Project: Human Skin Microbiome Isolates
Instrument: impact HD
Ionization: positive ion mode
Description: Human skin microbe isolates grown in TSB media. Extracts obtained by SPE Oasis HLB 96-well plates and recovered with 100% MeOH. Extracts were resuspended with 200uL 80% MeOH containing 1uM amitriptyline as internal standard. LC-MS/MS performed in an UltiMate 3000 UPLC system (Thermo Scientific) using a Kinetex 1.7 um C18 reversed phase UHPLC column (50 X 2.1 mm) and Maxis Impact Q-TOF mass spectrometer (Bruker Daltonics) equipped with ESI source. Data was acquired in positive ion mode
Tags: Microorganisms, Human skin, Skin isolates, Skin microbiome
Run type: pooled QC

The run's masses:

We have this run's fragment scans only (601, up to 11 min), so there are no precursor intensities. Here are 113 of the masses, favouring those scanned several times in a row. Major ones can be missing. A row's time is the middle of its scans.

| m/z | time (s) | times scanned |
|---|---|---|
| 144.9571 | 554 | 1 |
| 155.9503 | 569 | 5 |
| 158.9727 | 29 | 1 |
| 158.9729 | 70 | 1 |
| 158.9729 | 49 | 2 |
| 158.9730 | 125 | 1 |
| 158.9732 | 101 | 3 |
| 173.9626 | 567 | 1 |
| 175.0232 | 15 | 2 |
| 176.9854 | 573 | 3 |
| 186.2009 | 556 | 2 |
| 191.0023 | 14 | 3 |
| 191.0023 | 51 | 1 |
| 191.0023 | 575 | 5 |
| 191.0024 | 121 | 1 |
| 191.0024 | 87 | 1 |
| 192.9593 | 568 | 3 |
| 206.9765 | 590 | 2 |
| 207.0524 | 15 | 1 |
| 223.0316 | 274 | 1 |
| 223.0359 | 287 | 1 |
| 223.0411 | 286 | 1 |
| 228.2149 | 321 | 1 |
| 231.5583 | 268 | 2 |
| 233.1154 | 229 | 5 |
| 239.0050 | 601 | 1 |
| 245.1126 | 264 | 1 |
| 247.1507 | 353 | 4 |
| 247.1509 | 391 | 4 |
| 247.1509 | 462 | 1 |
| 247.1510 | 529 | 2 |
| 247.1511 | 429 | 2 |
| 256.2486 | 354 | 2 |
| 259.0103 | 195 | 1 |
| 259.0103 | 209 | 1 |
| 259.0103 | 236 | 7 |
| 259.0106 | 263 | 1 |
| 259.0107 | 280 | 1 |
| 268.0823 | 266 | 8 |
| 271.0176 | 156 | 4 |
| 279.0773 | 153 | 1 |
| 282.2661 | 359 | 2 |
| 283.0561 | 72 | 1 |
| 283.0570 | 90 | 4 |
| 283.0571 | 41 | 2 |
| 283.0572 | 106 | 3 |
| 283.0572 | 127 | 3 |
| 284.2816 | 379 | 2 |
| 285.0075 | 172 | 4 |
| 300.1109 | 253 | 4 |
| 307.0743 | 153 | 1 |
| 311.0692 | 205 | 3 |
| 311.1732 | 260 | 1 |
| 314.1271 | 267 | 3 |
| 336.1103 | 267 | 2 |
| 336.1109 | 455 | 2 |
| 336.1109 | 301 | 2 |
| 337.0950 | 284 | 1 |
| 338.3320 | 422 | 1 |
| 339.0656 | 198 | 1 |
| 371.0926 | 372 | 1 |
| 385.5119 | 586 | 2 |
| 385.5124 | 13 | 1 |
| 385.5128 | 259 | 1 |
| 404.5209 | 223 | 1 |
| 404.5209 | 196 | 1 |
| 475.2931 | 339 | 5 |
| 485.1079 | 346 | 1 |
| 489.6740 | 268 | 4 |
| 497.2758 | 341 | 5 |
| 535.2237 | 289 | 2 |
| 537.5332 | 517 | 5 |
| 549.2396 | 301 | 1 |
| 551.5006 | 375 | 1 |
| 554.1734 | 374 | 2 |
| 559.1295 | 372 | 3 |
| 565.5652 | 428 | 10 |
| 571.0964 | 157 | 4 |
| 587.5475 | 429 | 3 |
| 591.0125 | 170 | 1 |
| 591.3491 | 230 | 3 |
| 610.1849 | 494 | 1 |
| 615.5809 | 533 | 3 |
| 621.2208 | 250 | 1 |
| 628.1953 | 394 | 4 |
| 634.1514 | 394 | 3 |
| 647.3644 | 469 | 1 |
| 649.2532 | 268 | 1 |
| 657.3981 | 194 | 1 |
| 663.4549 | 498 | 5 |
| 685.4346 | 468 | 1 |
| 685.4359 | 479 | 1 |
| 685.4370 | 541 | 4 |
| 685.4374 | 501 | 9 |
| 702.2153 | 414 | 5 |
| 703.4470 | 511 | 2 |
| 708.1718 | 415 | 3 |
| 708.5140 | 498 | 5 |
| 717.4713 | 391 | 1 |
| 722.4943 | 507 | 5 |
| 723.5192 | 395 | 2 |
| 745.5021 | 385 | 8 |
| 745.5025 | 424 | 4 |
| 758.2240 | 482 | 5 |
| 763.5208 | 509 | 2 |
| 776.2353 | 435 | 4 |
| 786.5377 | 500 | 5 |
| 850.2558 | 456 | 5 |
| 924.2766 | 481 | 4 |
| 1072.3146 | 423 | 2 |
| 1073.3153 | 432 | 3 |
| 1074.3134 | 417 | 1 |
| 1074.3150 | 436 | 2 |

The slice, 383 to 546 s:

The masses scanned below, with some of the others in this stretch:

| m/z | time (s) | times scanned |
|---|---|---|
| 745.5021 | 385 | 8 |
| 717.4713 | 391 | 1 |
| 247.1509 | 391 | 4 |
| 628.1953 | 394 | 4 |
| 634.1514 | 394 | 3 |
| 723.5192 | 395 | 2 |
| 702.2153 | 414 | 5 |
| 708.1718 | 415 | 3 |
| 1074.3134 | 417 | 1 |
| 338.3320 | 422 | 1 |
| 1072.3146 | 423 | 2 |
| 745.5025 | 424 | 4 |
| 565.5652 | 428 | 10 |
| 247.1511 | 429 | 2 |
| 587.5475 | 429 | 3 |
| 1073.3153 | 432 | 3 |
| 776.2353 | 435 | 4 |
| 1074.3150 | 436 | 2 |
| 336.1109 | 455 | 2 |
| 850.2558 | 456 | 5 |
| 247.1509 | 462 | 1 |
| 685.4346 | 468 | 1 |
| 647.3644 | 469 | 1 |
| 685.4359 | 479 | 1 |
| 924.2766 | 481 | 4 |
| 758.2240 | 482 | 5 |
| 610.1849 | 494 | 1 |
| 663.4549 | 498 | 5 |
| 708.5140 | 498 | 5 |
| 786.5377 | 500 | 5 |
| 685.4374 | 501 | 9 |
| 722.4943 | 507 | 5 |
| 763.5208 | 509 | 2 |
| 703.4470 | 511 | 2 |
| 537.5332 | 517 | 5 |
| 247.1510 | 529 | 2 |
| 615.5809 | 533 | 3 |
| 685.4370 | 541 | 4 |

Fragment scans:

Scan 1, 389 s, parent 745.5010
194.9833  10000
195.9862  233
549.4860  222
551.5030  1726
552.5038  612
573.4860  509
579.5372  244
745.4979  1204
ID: Tentative composition C38H75NaO10P+.
Fragment ions:
745.4979 C38H75NaO10P+ (precursor)
551.5030 C35H67O4+

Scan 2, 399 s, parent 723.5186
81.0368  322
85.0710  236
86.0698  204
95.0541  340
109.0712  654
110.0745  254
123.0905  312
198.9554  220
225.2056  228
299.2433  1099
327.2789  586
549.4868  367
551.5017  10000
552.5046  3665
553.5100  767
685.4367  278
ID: Tentative composition C38H76O10P+.
Fragment ions:
551.5017 C35H67O4+

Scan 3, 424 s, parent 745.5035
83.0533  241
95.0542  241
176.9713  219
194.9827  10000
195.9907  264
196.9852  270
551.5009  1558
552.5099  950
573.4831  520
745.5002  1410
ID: Tentative composition C40H74O10P+. The call may need more than this one scan.

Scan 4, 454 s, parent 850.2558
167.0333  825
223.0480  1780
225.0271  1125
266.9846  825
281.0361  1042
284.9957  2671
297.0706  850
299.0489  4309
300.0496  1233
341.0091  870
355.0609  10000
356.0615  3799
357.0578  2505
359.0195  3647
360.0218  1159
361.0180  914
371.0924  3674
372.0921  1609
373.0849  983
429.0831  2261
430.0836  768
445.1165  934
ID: Tentative composition C42H44NO18+. This ion alone may not settle the call. Estimated probability 0.83.
Fragment ions:
429.0831 C21H17O10+
372.0921 C15H18NO10+
371.0924 C23H15O5+
361.0180 C16H9O10+
284.9957 C6H7NO12+•
225.0271 C9H7NO6+•
223.0480 C10H9NO5+•
167.0333 C8H7O4+

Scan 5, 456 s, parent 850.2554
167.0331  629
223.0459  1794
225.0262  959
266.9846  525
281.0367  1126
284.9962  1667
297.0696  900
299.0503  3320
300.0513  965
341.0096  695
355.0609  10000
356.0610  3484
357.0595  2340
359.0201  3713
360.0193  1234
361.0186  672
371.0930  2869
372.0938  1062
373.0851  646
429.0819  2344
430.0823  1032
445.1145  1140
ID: Tentative composition C42H44NO18+. This ion alone may not settle the call. Estimated probability 0.81.
Fragment ions:
445.1145 C25H19NO7+•
429.0819 C21H17O10+
361.0186 C16H9O10+
360.0193 C12H10NO12+
357.0595 C18H13O8+
356.0610 C14H14NO10+
284.9962 C6H7NO12+•
167.0331 C8H7O4+

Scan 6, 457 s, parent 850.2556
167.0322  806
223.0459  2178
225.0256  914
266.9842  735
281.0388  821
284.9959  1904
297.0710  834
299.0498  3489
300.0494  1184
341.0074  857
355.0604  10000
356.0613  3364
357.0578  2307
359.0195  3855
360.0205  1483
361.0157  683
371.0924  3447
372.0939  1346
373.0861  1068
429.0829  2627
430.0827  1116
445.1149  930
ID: Tentative composition C42H44NO18+. This ion alone may not settle the call. Estimated probability 0.78.
Fragment ions:
430.0827 C13H20NO15+
429.0829 C21H17O10+
371.0924 C23H15O5+
300.0494 C15H10NO6+
284.9959 C6H7NO12+•

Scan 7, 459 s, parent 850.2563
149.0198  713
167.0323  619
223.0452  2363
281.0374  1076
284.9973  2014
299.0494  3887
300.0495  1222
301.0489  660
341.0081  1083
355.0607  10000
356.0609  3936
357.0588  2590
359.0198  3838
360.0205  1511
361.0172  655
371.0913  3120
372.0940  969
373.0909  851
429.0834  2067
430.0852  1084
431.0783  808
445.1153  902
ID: Tentative composition C42H44NO18+. This ion alone may not settle the call. Estimated probability 0.78.
Fragment ions:
429.0834 C24H15NO7+•
373.0909 C19H17O8+
371.0913 C23H15O5+
356.0609 C14H14NO10+
300.0495 C15H10NO6+
284.9973 C6H7NO12+•
281.0374 C8H11NO10+•
223.0452 C7H11O8+

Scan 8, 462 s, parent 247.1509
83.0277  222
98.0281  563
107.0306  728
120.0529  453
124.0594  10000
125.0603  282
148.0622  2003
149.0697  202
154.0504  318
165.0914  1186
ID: No confident match or formula.

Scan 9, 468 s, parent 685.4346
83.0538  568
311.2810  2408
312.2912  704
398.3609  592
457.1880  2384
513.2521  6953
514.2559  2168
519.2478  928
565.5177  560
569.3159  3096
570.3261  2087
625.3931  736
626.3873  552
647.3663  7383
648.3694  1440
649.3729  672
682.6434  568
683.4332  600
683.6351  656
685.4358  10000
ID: Tentative composition C42H63NaO4P+. This ion alone may not settle the call.

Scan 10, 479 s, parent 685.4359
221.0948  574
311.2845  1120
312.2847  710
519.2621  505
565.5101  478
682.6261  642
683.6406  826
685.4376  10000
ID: Tentative composition C42H63NaO4P+. This ion alone may not settle the call.

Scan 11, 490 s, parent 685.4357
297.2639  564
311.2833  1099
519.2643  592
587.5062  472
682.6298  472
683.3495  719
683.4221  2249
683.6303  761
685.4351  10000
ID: Tentative composition C42H63NaO4P+. This ion alone may not settle the call.

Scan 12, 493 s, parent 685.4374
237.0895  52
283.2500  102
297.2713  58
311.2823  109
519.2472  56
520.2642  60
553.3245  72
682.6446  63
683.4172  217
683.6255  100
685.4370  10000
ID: Composition C42H63NaO4P+; not identified further. This ion alone may not settle the call.

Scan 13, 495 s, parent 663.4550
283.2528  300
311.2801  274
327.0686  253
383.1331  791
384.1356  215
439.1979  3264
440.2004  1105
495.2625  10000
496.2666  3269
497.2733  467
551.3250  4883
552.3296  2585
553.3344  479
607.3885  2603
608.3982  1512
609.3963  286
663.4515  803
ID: Composition C42H64O4P+; not identified further. This scan alone may not settle the call.

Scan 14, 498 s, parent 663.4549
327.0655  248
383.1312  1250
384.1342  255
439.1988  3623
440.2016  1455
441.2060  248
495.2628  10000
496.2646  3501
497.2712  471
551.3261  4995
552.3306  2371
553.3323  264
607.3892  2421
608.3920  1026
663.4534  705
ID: Composition C42H64O4P+; not identified further. This scan alone may not settle the call.

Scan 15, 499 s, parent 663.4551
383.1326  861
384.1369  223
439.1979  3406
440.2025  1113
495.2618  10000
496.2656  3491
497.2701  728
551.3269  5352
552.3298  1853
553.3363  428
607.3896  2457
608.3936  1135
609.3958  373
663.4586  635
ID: Composition C42H64O4P+; not identified further. This scan alone may not settle the call.

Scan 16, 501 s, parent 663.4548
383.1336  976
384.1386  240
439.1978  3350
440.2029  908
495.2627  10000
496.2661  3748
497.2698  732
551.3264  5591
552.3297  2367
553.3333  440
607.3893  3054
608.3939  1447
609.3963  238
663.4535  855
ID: Composition C42H64O4P+; not identified further. This scan alone may not settle the call.

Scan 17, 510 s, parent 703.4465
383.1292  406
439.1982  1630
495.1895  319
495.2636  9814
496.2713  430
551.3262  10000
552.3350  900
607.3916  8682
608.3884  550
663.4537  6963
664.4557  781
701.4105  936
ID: Tentative composition C42H65NaO5P+. Estimated probability 0.87.
Fragment ions:
663.4537 C42H64O4P+
607.3916 C38H56O4P+
551.3262 C32H49NaO4P+
495.2636 C28H41NaO4P+

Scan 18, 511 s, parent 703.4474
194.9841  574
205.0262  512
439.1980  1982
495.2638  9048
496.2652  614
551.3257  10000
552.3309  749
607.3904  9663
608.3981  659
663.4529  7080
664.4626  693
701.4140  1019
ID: Tentative composition C42H65NaO5P+. Estimated probability 0.87.
Fragment ions:
551.3257 C32H49NaO4P+
495.2638 C28H41NaO4P+

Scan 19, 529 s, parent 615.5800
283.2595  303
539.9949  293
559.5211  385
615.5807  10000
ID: Reads as inorganic or metal-containing ion. This scan alone may not settle the call. Estimated probability 0.78.

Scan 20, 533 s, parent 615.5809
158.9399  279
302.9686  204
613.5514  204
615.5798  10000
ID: Tentative composition C38H76N2NaO2+. This scan alone may not settle the call.

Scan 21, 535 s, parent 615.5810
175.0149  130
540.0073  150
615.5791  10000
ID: Reads as inorganic or metal-containing ion. This scan alone may not settle the call. Estimated probability 0.78.

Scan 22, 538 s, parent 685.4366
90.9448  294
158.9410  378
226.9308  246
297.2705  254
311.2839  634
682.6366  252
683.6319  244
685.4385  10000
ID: Tentative composition C42H63NaO4P+. This ion alone may not settle the call.

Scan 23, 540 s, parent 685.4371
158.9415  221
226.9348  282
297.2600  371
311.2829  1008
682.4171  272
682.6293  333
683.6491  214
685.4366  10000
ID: Tentative composition C42H63NaO4P+. This ion alone may not settle the call.

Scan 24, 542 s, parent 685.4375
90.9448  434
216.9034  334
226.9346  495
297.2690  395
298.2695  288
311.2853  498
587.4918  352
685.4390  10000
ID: Tentative composition C42H63NaO4P+. This ion alone may not settle the call.

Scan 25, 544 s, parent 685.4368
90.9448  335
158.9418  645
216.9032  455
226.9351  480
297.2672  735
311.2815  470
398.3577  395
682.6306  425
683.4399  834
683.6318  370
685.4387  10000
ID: Tentative composition C42H63NaO4P+. This ion alone may not settle the call.

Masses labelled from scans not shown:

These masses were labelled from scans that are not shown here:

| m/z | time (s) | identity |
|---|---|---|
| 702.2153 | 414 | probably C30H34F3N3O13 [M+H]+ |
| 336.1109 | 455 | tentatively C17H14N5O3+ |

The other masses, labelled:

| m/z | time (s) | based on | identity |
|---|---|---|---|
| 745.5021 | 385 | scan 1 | tentatively C38H75NaO10P+ |
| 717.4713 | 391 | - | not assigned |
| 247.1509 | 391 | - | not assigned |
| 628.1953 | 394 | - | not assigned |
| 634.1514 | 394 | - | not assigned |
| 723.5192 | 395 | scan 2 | tentatively C38H76O10P+ |
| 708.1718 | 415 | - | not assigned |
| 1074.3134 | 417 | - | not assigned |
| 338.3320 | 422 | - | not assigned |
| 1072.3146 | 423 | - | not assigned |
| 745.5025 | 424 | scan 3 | tentatively C40H74O10P+ |
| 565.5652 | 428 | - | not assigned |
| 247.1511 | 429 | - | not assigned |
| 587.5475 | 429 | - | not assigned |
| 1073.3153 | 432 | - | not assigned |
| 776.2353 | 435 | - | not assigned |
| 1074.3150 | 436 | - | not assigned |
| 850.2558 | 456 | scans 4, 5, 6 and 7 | tentatively C42H44NO18+ |
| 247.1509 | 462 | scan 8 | not assigned |
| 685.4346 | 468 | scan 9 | tentatively C42H63NaO4P+ |
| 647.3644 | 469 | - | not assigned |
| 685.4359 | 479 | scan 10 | tentatively C42H63NaO4P+ |
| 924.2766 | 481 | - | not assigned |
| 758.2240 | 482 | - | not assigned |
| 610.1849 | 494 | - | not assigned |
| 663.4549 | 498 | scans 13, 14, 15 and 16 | probably C42H64O4P+ |
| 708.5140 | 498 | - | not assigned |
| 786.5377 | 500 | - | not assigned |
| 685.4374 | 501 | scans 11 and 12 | tentatively C42H63NaO4P+ |
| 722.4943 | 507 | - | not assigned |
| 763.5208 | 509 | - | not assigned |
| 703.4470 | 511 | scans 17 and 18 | tentatively C42H65NaO5P+ |
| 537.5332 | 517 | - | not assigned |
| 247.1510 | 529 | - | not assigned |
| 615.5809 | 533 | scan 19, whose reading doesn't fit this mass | not assigned |
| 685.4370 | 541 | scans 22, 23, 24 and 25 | tentatively C42H63NaO4P+ |